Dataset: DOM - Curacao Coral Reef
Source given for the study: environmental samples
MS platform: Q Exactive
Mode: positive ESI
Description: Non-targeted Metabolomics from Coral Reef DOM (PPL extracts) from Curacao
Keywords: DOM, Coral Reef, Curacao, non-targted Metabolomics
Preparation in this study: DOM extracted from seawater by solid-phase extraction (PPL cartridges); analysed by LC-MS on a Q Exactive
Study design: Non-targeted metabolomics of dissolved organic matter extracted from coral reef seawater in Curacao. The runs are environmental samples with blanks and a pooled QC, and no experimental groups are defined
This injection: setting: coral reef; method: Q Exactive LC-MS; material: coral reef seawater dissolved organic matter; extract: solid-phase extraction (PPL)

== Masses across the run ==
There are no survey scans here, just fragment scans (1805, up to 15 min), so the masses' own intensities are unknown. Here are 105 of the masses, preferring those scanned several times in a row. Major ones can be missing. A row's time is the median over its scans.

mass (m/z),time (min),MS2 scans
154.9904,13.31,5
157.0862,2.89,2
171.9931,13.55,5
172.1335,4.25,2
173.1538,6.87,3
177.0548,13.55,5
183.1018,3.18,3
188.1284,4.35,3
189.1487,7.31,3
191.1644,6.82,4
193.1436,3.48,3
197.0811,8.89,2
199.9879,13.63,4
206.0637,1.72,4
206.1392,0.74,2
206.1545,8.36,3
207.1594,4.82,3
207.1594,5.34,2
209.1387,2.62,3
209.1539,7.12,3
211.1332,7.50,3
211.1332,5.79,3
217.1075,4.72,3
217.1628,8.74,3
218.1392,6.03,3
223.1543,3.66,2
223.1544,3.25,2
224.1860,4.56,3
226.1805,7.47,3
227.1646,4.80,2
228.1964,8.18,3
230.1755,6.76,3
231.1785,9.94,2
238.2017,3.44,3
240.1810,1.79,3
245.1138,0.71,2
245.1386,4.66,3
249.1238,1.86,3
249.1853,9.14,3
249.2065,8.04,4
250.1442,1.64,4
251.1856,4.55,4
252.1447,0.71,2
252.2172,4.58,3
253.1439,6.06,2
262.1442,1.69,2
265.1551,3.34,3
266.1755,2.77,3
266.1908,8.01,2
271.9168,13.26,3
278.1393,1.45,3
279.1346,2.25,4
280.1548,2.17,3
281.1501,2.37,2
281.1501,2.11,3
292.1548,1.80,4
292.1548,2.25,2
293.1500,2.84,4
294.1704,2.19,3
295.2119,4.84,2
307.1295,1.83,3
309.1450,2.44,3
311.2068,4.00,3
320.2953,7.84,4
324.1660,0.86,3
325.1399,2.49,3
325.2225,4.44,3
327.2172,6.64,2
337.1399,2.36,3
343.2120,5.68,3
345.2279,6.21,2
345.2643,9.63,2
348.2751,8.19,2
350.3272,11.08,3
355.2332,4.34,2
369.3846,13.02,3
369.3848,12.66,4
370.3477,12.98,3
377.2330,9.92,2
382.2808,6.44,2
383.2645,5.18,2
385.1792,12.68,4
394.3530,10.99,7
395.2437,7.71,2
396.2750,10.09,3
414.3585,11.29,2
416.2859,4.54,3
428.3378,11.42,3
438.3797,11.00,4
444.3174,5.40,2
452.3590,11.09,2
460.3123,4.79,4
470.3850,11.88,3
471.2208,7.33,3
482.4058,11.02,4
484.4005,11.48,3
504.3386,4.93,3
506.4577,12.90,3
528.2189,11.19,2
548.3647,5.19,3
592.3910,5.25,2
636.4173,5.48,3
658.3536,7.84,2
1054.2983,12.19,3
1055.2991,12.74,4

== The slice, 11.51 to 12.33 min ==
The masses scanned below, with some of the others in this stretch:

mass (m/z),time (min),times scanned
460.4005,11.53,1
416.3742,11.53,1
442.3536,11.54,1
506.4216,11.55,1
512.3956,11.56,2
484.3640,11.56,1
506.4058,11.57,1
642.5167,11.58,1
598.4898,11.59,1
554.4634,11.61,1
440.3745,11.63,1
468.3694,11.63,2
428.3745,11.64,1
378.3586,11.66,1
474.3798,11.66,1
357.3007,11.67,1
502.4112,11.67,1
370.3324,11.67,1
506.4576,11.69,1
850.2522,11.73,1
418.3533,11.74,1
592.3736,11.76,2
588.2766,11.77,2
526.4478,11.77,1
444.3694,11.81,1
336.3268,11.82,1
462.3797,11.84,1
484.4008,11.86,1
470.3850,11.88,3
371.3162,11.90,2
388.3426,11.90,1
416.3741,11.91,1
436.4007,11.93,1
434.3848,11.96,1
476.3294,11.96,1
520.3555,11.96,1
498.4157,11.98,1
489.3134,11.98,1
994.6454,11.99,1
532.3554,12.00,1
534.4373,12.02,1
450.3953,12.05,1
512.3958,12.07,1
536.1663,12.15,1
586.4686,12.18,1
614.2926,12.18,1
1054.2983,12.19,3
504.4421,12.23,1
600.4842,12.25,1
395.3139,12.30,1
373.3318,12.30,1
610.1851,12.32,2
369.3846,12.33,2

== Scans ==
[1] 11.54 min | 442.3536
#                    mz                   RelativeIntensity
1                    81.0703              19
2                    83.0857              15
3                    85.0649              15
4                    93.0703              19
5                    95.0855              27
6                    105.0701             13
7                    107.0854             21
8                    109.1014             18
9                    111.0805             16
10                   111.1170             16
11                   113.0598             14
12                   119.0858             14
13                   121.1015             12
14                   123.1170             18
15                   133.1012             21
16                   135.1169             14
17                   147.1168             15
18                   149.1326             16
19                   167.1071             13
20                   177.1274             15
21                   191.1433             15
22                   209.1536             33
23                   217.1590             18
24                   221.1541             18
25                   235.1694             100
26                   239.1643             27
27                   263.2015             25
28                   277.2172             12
Best ion formula, uncertain: C25H48NO5+.
Fragment ions:
- 81.0703 C6H9+
- 83.0857 C6H11+
- 85.0649 C5H9O+
- 93.0703 C7H9+
- 95.0855 C7H11+
- 105.0701 C8H9+
- 107.0854 C8H11+
- 109.1014 C8H13+
- 111.0805 C7H11O+
- 111.1170 C8H15+
- 113.0598 C6H9O2+
- 119.0858 C9H11+
- 121.1015 C9H13+
- 123.1170 C9H15+
- 133.1012 C10H13+
- 135.1169 C10H15+
- 147.1168 C11H15+
- 149.1326 C11H17+
- 167.1071 C10H15O2+
- 177.1274 C12H17O+
- 191.1433 C13H19O+
- 209.1536 C13H21O2+
- 217.1590 C15H21O+
- 221.1541 C14H21O2+
- 235.1694 C15H23O2+
- 239.1643 C14H23O3+

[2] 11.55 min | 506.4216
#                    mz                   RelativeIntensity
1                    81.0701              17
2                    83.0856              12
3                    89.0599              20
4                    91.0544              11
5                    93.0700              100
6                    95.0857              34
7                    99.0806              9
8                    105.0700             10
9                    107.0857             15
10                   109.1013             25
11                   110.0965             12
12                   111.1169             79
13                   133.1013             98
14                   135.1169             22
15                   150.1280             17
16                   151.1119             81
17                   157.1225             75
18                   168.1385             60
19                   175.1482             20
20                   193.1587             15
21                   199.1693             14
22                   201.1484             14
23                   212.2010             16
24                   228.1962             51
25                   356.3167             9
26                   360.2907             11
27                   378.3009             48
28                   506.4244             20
The ion is C31H56NO4+.
Fragment ions:
- 81.0701 C6H9+
- 83.0856 C6H11+
- 91.0544 C7H7+
- 93.0700 C7H9+
- 95.0857 C7H11+
- 99.0806 C6H11O+
- 105.0700 C8H9+
- 107.0857 C8H11+
- 109.1013 C8H13+
- 110.0965 C7H12N+
- 111.1169 C8H15+
- 133.1013 C10H13+
- 135.1169 C10H15+
- 150.1280 C10H16N+
- 151.1119 C10H15O+
- 157.1225 C9H17O2+
- 168.1385 C10H18NO+
- 175.1482 C13H19+
- 193.1587 C13H21O+
- 199.1693 C12H23O2+
- 201.1484 C11H21O3+
- 212.2010 C13H26NO+
- 228.1962 C13H26NO2+
- 356.3167 C21H42NO3+
- 360.2907 C23H38NO2+
- 378.3009 C23H40NO3+
- 506.4244 precursor

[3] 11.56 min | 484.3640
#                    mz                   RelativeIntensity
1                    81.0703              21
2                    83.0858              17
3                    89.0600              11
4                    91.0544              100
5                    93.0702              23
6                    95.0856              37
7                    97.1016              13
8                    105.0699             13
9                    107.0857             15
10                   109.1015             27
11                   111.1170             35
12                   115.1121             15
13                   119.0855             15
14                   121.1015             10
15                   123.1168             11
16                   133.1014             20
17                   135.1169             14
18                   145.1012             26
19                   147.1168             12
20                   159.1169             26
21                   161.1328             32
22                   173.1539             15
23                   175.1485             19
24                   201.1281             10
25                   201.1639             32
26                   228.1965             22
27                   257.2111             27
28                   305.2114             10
The ion is C27H50NO6+.
Fragment ions:
- 81.0703 C6H9+
- 83.0858 C6H11+
- 91.0544 C7H7+
- 93.0702 C7H9+
- 95.0856 C7H11+
- 97.1016 C7H13+
- 105.0699 C8H9+
- 107.0857 C8H11+
- 109.1015 C8H13+
- 111.1170 C8H15+
- 115.1121 C7H15O+
- 119.0855 C9H11+
- 121.1015 C9H13+
- 123.1168 C9H15+
- 133.1014 C10H13+
- 135.1169 C10H15+
- 145.1012 C11H13+
- 147.1168 C11H15+
- 159.1169 C12H15+
- 161.1328 C12H17+
- 173.1539 C10H21O2+
- 175.1485 C13H19+
- 201.1281 C14H17O+
- 201.1639 C15H21+
- 228.1965 C13H26NO2+
- 257.2111 C15H29O3+

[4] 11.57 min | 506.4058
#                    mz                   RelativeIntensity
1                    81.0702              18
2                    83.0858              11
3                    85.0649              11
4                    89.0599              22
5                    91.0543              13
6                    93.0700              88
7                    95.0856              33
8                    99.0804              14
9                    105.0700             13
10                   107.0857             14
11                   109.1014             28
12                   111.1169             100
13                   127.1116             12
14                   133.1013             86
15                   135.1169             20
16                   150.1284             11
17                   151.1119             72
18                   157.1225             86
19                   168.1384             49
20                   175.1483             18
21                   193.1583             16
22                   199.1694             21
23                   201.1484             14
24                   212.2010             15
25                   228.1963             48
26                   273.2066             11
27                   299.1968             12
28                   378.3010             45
Best ion formula, uncertain: C27H56NO7+. A better scan would help confirm this.
Fragment ions:
- 81.0702 C6H9+
- 83.0858 C6H11+
- 85.0649 C5H9O+
- 91.0543 C7H7+
- 93.0700 C7H9+
- 95.0856 C7H11+
- 99.0804 C6H11O+
- 105.0700 C8H9+
- 107.0857 C8H11+
- 109.1014 C8H13+
- 111.1169 C8H15+
- 127.1116 C8H15O+
- 133.1013 C10H13+
- 135.1169 C10H15+
- 150.1284 C10H16N+
- 151.1119 C10H15O+
- 157.1225 C9H17O2+
- 168.1384 C10H18NO+
- 175.1483 C13H19+
- 193.1583 C13H21O+
- 199.1694 C12H23O2+
- 201.1484 C11H21O3+
- 212.2010 C13H26NO+
- 228.1963 C13H26NO2+
- 273.2066 C15H29O4+

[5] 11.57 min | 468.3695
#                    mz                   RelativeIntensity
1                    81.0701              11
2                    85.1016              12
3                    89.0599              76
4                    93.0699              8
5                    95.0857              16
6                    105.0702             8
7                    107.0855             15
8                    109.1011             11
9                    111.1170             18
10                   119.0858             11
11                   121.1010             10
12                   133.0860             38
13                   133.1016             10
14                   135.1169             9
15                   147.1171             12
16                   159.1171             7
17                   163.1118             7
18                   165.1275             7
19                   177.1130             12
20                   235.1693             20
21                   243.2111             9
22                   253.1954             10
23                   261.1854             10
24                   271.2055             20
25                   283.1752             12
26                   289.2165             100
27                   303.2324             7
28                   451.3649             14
Best ion formula, uncertain: C27H50NO5+. A better scan would help confirm this.
Fragment ions:
- 81.0701 C6H9+
- 85.1016 C6H13+
- 93.0699 C7H9+
- 95.0857 C7H11+
- 105.0702 C8H9+
- 107.0855 C8H11+
- 109.1011 C8H13+
- 111.1170 C8H15+
- 119.0858 C9H11+
- 121.1010 C9H13+
- 133.1016 C10H13+
- 135.1169 C10H15+
- 147.1171 C11H15+
- 159.1171 C12H15+
- 163.1118 C11H15O+
- 165.1275 C11H17O+
- 235.1693 C15H23O2+
- 243.2111 C18H27+
- 253.1954 C19H25+
- 451.3649 C27H49NO4+•

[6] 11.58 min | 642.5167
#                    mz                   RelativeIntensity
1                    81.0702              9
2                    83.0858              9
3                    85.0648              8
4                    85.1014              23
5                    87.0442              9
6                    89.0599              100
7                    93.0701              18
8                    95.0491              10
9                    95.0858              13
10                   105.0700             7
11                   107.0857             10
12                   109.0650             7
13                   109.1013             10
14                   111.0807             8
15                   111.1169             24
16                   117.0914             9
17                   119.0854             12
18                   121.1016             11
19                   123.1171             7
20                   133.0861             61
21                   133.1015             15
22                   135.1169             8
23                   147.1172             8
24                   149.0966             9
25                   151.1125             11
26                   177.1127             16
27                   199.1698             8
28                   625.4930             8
C33H72NO10+; most likely C33H68O10 as [M+NH4]+. No structure assigned. Likely class: Organooxygen compounds.
Structure candidates for C33H68O10 [M+NH4]+, most likely first:
- CCCCCCCCCCCCCCCOCCOCCOCCOCCOCCOCCOCCOCCOCCO, p=0.48
- not listed, p=0.52
Fragment ions:
- 81.0702 C6H9+
- 83.0858 C6H11+
- 85.0648 C5H9O+
- 85.1014 C6H13+
- 87.0442 C4H7O2+
- 89.0599 C4H9O2+
- 93.0701 C7H9+
- 95.0491 C6H7O+
- 95.0858 C7H11+
- 105.0700 C8H9+
- 107.0857 C8H11+
- 109.0650 C7H9O+
- 109.1013 C8H13+
- 111.0807 C7H11O+
- 111.1169 C8H15+
- 117.0914 C6H13O2+
- 119.0854 C9H11+
- 121.1016 C9H13+
- 123.1171 C9H15+
- 133.0861 C6H13O3+
- 133.1015 C10H13+
- 135.1169 C10H15+
- 147.1172 C11H15+
- 149.0966 C10H13O+
- 151.1125 C10H15O+
- 177.1127 C8H17O4+
- 199.1698 C12H23O2+

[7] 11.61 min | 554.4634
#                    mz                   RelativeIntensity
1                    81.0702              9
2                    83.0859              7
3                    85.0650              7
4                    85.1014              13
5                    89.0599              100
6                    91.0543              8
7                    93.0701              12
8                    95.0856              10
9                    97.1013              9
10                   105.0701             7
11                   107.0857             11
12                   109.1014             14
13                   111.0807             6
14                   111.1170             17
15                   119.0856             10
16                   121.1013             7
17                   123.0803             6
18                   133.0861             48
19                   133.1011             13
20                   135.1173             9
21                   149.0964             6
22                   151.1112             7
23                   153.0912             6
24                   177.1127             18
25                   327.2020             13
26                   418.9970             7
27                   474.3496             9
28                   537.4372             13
C29H64NO8+; most likely C29H60O8 as [M+NH4]+. No structure assigned.
Structure candidates for C29H60O8 [M+NH4]+, most likely first:
- CCCCCCCCCCCCCCCOCCOCCOCCOCCOCCOCCOCCO, p=0.41
- CC(C)CCCC(C)CCCC(C)CCOCCOCCOCCOCCOCCOCCOCCO, p=0.04
- not listed, p=0.55
Fragment ions:
- 81.0702 C6H9+
- 83.0859 C6H11+
- 85.0650 C5H9O+
- 85.1014 C6H13+
- 91.0543 C7H7+
- 93.0701 C7H9+
- 95.0856 C7H11+
- 97.1013 C7H13+
- 105.0701 C8H9+
- 107.0857 C8H11+
- 109.1014 C8H13+
- 111.0807 C7H11O+
- 111.1170 C8H15+
- 119.0856 C9H11+
- 121.1013 C9H13+
- 123.0803 C8H11O+
- 133.1011 C10H13+
- 135.1173 C10H15+
- 149.0964 C10H13O+
- 151.1112 C10H15O+
- 153.0912 C9H13O2+
- 327.2020 C14H31O8+
- 537.4372 C29H61O8+

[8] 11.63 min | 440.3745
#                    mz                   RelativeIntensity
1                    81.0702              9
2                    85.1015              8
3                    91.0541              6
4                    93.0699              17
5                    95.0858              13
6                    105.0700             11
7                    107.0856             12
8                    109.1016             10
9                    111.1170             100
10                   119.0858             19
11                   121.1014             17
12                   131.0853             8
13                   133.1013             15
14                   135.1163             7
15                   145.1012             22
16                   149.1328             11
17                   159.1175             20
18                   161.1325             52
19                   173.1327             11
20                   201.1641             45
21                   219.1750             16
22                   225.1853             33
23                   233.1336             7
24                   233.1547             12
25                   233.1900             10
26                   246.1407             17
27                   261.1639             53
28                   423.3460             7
Best ion formula, uncertain: C26H50NO4+.
Fragment ions:
- 81.0702 C6H9+
- 85.1015 C6H13+
- 91.0541 C7H7+
- 93.0699 C7H9+
- 95.0858 C7H11+
- 105.0700 C8H9+
- 107.0856 C8H11+
- 109.1016 C8H13+
- 111.1170 C8H15+
- 119.0858 C9H11+
- 121.1014 C9H13+
- 131.0853 C10H11+
- 133.1013 C10H13+
- 135.1163 C10H15+
- 145.1012 C11H13+
- 149.1328 C11H17+
- 159.1175 C12H15+
- 161.1325 C12H17+
- 173.1327 C13H17+
- 201.1641 C15H21+
- 219.1750 C15H23O+
- 225.1853 C14H25O2+
- 233.1547 C15H21O2+
- 233.1900 C16H25O+
- 423.3460 C26H47O4+

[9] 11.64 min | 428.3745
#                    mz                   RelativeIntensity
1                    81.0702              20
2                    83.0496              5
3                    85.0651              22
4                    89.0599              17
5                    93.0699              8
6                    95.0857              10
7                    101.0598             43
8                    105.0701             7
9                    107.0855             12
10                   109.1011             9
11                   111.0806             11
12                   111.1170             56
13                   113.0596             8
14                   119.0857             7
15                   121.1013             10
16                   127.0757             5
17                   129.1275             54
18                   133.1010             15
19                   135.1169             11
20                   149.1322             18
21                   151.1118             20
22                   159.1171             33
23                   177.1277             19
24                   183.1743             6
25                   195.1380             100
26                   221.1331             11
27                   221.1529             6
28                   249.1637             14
Best ion formula, uncertain: C25H50NO4+.
Fragment ions:
- 81.0702 C6H9+
- 83.0496 C5H7O+
- 85.0651 C5H9O+
- 93.0699 C7H9+
- 95.0857 C7H11+
- 101.0598 C5H9O2+
- 105.0701 C8H9+
- 107.0855 C8H11+
- 109.1011 C8H13+
- 111.0806 C7H11O+
- 111.1170 C8H15+
- 113.0596 C6H9O2+
- 119.0857 C9H11+
- 121.1013 C9H13+
- 127.0757 C7H11O2+
- 129.1275 C8H17O+
- 133.1010 C10H13+
- 135.1169 C10H15+
- 149.1322 C11H17+
- 151.1118 C10H15O+
- 159.1171 C12H15+
- 177.1277 C12H17O+
- 183.1743 C12H23O+
- 195.1380 C12H19O2+
- 221.1529 C14H21O2+

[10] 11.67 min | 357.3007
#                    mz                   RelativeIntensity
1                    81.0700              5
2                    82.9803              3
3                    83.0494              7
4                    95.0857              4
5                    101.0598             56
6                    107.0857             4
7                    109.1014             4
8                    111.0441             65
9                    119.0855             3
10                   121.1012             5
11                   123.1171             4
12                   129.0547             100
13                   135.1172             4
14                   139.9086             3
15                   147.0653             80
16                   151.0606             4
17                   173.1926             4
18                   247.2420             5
C21H41O4+; most likely C21H40O4 as [M+H]+. No structure assigned.
Fragment ions:
- 81.0700 C6H9+
- 83.0494 C5H7O+
- 101.0598 C5H9O2+
- 111.0441 C6H7O2+
- 121.1012 C9H13+
- 129.0547 C6H9O3+
- 147.0653 C6H11O4+
- 247.2420 C18H31+

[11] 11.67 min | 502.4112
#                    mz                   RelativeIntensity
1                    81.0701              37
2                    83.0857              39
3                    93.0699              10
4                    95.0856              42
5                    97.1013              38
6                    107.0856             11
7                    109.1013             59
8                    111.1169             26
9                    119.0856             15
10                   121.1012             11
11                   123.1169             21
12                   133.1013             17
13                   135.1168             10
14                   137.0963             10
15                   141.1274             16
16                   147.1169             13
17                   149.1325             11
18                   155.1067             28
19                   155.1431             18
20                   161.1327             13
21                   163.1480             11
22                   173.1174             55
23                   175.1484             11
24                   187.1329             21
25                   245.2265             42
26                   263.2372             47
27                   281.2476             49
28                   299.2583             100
The ion is C28H56NO6+.
Fragment ions:
- 81.0701 C6H9+
- 83.0857 C6H11+
- 93.0699 C7H9+
- 95.0856 C7H11+
- 97.1013 C7H13+
- 107.0856 C8H11+
- 109.1013 C8H13+
- 111.1169 C8H15+
- 119.0856 C9H11+
- 121.1012 C9H13+
- 123.1169 C9H15+
- 133.1013 C10H13+
- 135.1168 C10H15+
- 137.0963 C9H13O+
- 141.1274 C9H17O+
- 147.1169 C11H15+
- 149.1325 C11H17+
- 155.1067 C9H15O2+
- 155.1431 C10H19O+
- 161.1327 C12H17+
- 163.1480 C12H19+
- 173.1174 C9H17O3+
- 175.1484 C13H19+
- 187.1329 C10H19O3+
- 245.2265 C18H29+
- 263.2372 C18H31O+
- 281.2476 C18H33O2+
- 299.2583 C18H35O3+

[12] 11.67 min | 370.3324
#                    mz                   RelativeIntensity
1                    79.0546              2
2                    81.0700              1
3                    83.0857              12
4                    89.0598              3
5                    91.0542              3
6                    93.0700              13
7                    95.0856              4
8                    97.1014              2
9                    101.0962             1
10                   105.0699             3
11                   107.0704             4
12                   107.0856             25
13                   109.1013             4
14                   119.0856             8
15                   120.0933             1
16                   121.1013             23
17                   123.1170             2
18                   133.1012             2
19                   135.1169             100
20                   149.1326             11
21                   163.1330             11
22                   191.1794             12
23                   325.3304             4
Best ion formula, uncertain: C22H44NO3+.
Fragment ions:
- 83.0857 C6H11+
- 93.0700 C7H9+
- 107.0856 C8H11+
- 119.0856 C9H11+
- 121.1013 C9H13+
- 135.1169 C10H15+
- 149.1326 C11H17+
- 163.1330 C8H19O3+
- 191.1794 C14H23+

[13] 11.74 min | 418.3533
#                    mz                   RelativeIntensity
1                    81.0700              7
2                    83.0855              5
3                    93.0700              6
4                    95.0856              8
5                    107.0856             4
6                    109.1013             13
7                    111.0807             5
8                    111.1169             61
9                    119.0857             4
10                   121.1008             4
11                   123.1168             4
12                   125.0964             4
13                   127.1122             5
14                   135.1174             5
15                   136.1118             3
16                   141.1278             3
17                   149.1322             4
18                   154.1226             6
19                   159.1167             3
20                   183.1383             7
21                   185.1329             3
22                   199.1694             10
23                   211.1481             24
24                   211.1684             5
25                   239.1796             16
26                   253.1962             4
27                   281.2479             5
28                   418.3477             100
Candidate ion formulas, none certain: C23H48NO5+ 0.78. If C23H48NO5+: assigned ions: 211.1481 C16H19+, 199.1694 C12H23O2+, 185.1329 C14H17+, 183.1383 C11H19O2+, 159.1167 C12H15+, 154.1226 C9H16NO+, 149.1322 C11H17+, 141.1278 C9H17O+, 135.1174 C10H15+, 127.1122 C8H15O+, 125.0964 C8H13O+, 123.1168 C9H15+, 121.1008 C9H13+, 119.0857 C9H11+, 111.1169 C8H15+, 111.0807 C7H11O+, 109.1013 C8H13+, 107.0856 C8H11+, 95.0856 C7H11+, 93.0700 C7H9+, 83.0855 C6H11+, 81.0700 C6H9+.

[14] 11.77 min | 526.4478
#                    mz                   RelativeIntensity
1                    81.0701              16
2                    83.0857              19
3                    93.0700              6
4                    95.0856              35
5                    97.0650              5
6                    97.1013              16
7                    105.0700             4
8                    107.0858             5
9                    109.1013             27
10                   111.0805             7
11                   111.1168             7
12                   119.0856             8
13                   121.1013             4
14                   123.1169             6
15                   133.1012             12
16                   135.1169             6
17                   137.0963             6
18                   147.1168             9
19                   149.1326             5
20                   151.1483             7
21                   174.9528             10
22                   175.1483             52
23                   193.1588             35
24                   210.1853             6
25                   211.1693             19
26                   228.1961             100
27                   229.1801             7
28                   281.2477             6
Best ion formula, uncertain: C31H60NO5+. This ion alone may not settle the call.
Fragment ions:
- 81.0701 C6H9+
- 83.0857 C6H11+
- 93.0700 C7H9+
- 95.0856 C7H11+
- 97.0650 C6H9O+
- 97.1013 C7H13+
- 105.0700 C8H9+
- 107.0858 C8H11+
- 109.1013 C8H13+
- 111.0805 C7H11O+
- 111.1168 C8H15+
- 119.0856 C9H11+
- 121.1013 C9H13+
- 123.1169 C9H15+
- 133.1012 C10H13+
- 135.1169 C10H15+
- 137.0963 C9H13O+
- 147.1168 C11H15+
- 149.1326 C11H17+
- 151.1483 C11H19+
- 175.1483 C13H19+
- 193.1588 C13H21O+
- 210.1853 C13H24NO+
- 211.1693 C13H23O2+
- 228.1961 C13H26NO2+
- 229.1801 C13H25O3+
- 281.2477 C18H33O2+

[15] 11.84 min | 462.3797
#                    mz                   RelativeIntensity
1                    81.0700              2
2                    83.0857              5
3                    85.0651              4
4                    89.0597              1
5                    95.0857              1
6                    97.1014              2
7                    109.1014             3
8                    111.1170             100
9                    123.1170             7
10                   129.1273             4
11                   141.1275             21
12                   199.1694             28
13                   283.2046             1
C25H52NO6+; most likely C25H48O6 as [M+NH4]+. No structure assigned.
Fragment ions:
- 83.0857 C6H11+
- 111.1170 C8H15+
- 123.1170 C9H15+
- 141.1275 C9H17O+
- 199.1694 C12H23O2+

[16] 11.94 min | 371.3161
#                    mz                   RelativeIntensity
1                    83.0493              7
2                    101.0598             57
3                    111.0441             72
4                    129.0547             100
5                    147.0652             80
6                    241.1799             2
Neutral formula C22H42O4 ([M+H]+); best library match Di(2-ethylhexyl) adipate, SMILES CCCCC(CC)COC(=O)CCCCC(=O)OCC(CC)CCCC. Compound class: Lipids and lipid-like molecules / Fatty Acyls.
Fragment ions:
- 83.0493 C5H7O+
- 101.0598 C5H9O2+
- 111.0441 C6H7O2+
- 129.0547 C6H9O3+
- 147.0652 C6H11O4+
- 241.1799 C14H25O3+ (*C(=O)CCCCC(=O)OCC(CC)CCCC)

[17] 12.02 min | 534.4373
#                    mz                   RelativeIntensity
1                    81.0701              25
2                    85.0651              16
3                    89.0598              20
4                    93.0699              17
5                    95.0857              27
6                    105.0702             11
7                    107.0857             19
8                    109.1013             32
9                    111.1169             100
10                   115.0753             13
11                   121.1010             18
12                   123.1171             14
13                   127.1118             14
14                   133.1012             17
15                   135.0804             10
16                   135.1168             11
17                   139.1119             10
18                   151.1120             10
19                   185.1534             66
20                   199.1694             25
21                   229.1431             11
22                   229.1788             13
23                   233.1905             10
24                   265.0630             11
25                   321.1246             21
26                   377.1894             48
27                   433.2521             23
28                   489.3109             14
Best ion formula, uncertain: C29H60NO7+. This ion alone may not settle the call.
Fragment ions:
- 81.0701 C6H9+
- 85.0651 C5H9O+
- 93.0699 C7H9+
- 95.0857 C7H11+
- 105.0702 C8H9+
- 107.0857 C8H11+
- 109.1013 C8H13+
- 111.1169 C8H15+
- 115.0753 C6H11O2+
- 121.1010 C9H13+
- 123.1171 C9H15+
- 127.1118 C8H15O+
- 133.1012 C10H13+
- 135.0804 C9H11O+
- 135.1168 C10H15+
- 139.1119 C9H15O+
- 151.1120 C10H15O+
- 185.1534 C11H21O2+
- 199.1694 C12H23O2+
- 229.1431 C12H21O4+
- 233.1905 C16H25O+

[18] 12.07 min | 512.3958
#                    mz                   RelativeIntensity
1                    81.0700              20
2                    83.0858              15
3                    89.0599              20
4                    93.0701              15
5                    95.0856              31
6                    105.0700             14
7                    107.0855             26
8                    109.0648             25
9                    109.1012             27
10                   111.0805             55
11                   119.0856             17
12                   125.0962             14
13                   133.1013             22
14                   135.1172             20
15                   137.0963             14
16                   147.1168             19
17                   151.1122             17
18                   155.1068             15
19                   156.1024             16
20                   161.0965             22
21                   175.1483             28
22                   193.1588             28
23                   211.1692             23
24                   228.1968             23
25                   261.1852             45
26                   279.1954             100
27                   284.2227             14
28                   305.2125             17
Best ion formula, uncertain: C29H54NO6+. This ion alone may not settle the call.
Fragment ions:
- 81.0700 C6H9+
- 83.0858 C6H11+
- 93.0701 C7H9+
- 95.0856 C7H11+
- 105.0700 C8H9+
- 107.0855 C8H11+
- 109.0648 C7H9O+
- 109.1012 C8H13+
- 111.0805 C7H11O+
- 119.0856 C9H11+
- 125.0962 C8H13O+
- 133.1013 C10H13+
- 135.1172 C10H15+
- 137.0963 C9H13O+
- 147.1168 C11H15+
- 151.1122 C10H15O+
- 155.1068 C9H15O2+
- 156.1024 C8H14NO2+
- 161.0965 C11H13O+
- 175.1483 C13H19+
- 193.1588 C13H21O+
- 211.1692 C13H23O2+
- 228.1968 C13H26NO2+
- 261.1852 C17H25O2+
- 279.1954 C17H27O3+
- 284.2227 C16H30NO3+

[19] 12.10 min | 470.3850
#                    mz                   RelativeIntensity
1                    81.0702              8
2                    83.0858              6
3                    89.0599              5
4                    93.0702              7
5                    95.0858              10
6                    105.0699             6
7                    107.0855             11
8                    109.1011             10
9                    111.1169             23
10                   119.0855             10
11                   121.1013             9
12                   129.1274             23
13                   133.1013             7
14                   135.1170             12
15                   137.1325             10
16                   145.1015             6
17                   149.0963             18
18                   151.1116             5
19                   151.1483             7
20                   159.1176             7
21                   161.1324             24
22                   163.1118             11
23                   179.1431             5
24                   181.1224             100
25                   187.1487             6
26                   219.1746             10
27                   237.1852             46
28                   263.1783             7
The ion is C27H52NO5+.
Fragment ions:
- 81.0702 C6H9+
- 83.0858 C6H11+
- 93.0702 C7H9+
- 95.0858 C7H11+
- 105.0699 C8H9+
- 107.0855 C8H11+
- 109.1011 C8H13+
- 111.1169 C8H15+
- 119.0855 C9H11+
- 121.1013 C9H13+
- 129.1274 C8H17O+
- 133.1013 C10H13+
- 135.1170 C10H15+
- 137.1325 C10H17+
- 145.1015 C11H13+
- 149.0963 C10H13O+
- 151.1116 C10H15O+
- 151.1483 C11H19+
- 159.1176 C12H15+
- 161.1324 C12H17+
- 163.1118 C11H15O+
- 179.1431 C12H19O+
- 181.1224 C11H17O2+
- 187.1487 C14H19+
- 219.1746 C15H23O+
- 237.1852 C15H25O2+

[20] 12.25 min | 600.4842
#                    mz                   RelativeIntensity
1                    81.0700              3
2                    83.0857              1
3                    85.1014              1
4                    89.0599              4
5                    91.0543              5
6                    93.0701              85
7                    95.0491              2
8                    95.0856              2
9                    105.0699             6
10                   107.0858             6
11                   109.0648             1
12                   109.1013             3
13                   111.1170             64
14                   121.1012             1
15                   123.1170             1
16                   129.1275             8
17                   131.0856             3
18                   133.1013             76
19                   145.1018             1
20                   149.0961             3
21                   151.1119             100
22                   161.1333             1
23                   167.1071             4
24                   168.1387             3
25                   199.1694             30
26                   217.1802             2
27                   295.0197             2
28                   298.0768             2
Best ion formula, uncertain: C34H66NO7+. This ion alone may not settle the call.
Fragment ions:
- 91.0543 C7H7+
- 93.0701 C7H9+
- 105.0699 C8H9+
- 107.0858 C8H11+
- 111.1170 C8H15+
- 129.1275 C8H17O+
- 133.1013 C10H13+
- 151.1119 C10H15O+
- 199.1694 C12H23O2+

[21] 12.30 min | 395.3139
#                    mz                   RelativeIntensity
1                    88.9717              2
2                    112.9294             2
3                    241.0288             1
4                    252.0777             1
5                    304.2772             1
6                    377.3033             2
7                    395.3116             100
The ion is C22H44NaO4+. This ion alone may not settle the call.

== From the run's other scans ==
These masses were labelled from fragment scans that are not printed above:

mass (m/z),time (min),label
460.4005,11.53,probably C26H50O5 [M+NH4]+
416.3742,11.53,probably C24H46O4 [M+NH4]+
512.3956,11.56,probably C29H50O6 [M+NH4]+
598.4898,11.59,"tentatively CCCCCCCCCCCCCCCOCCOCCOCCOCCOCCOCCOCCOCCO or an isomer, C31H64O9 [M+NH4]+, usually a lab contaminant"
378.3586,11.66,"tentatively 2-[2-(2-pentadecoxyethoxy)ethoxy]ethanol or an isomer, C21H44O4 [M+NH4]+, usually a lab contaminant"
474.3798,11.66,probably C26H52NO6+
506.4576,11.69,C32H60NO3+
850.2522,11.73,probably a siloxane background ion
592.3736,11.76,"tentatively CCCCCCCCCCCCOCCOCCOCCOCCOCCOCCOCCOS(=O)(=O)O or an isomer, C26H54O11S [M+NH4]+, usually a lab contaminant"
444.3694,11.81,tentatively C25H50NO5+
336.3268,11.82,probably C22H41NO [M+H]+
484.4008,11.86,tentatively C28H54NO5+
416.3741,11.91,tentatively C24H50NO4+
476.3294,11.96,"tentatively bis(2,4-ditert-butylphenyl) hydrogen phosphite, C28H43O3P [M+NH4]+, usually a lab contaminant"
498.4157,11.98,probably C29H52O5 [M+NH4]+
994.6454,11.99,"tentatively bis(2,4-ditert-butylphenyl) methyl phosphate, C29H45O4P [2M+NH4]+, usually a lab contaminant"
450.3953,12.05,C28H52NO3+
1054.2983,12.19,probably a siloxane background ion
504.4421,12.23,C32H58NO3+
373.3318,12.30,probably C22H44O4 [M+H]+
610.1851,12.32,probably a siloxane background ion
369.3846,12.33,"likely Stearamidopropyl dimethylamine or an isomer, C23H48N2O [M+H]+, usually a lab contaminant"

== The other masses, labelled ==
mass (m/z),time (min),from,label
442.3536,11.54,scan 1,tentatively C25H48NO5+
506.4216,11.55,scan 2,C31H56NO4+
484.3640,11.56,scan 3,C27H50NO6+
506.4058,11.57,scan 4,tentatively C27H56NO7+
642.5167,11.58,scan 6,"probably C33H68O10 [M+NH4]+, in a PEG-type series, so probably a contaminant"
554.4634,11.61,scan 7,"probably C29H60O8 [M+NH4]+, in a PEG-type series, so probably a contaminant"
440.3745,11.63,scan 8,tentatively C26H50NO4+
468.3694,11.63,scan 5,tentatively C27H50NO5+
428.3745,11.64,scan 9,tentatively C25H50NO4+
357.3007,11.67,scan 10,probably C21H40O4 [M+H]+
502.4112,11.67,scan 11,C28H56NO6+
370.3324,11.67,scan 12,tentatively C22H44NO3+
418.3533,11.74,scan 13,unknown
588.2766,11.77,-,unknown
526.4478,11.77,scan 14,tentatively C31H60NO5+
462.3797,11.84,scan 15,probably C25H48O6 [M+NH4]+
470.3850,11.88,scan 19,C27H52NO5+
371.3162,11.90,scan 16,"putatively Di(2-ethylhexyl) adipate, C22H42O4 [M+H]+, usually a lab contaminant"
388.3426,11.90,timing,"probably [M+NH4]+ of the molecule that gives 371.3162 (putatively Di(2-ethylhexyl) adipate), usually a lab contaminant"
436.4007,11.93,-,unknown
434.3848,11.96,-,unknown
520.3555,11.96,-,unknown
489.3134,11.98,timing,"probably [M+H]+ of the molecule that gives 994.6454 (tentatively bis(2,4-ditert-butylphenyl) methyl phosphate), usually a lab contaminant"
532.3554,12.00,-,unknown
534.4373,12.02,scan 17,tentatively C29H60NO7+
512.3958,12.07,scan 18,tentatively C29H54NO6+
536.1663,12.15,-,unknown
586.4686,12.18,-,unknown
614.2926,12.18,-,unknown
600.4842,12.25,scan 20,tentatively C34H66NO7+
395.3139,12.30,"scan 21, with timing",probably [M+Na]+ of the molecule that gives 373.3318 (C22H44O4)

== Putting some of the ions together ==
- At 11.90 min, 2 masses probably come from one molecule, putatively Di(2-ethylhexyl) adipate (C22H42O4), usually a lab contaminant: 371.3162 [M+H]+ and 388.3426 [M+NH4]+.
- At 11.99 min, 2 masses probably come from one molecule, tentatively bis(2,4-ditert-butylphenyl) methyl phosphate (C29H45O4P), usually a lab contaminant: 994.6454 [2M+NH4]+ and 489.3134 [M+H]+.
- At 12.30 min, 2 masses probably come from one molecule, C22H44O4: 373.3318 [M+H]+ and 395.3139 [M+Na]+.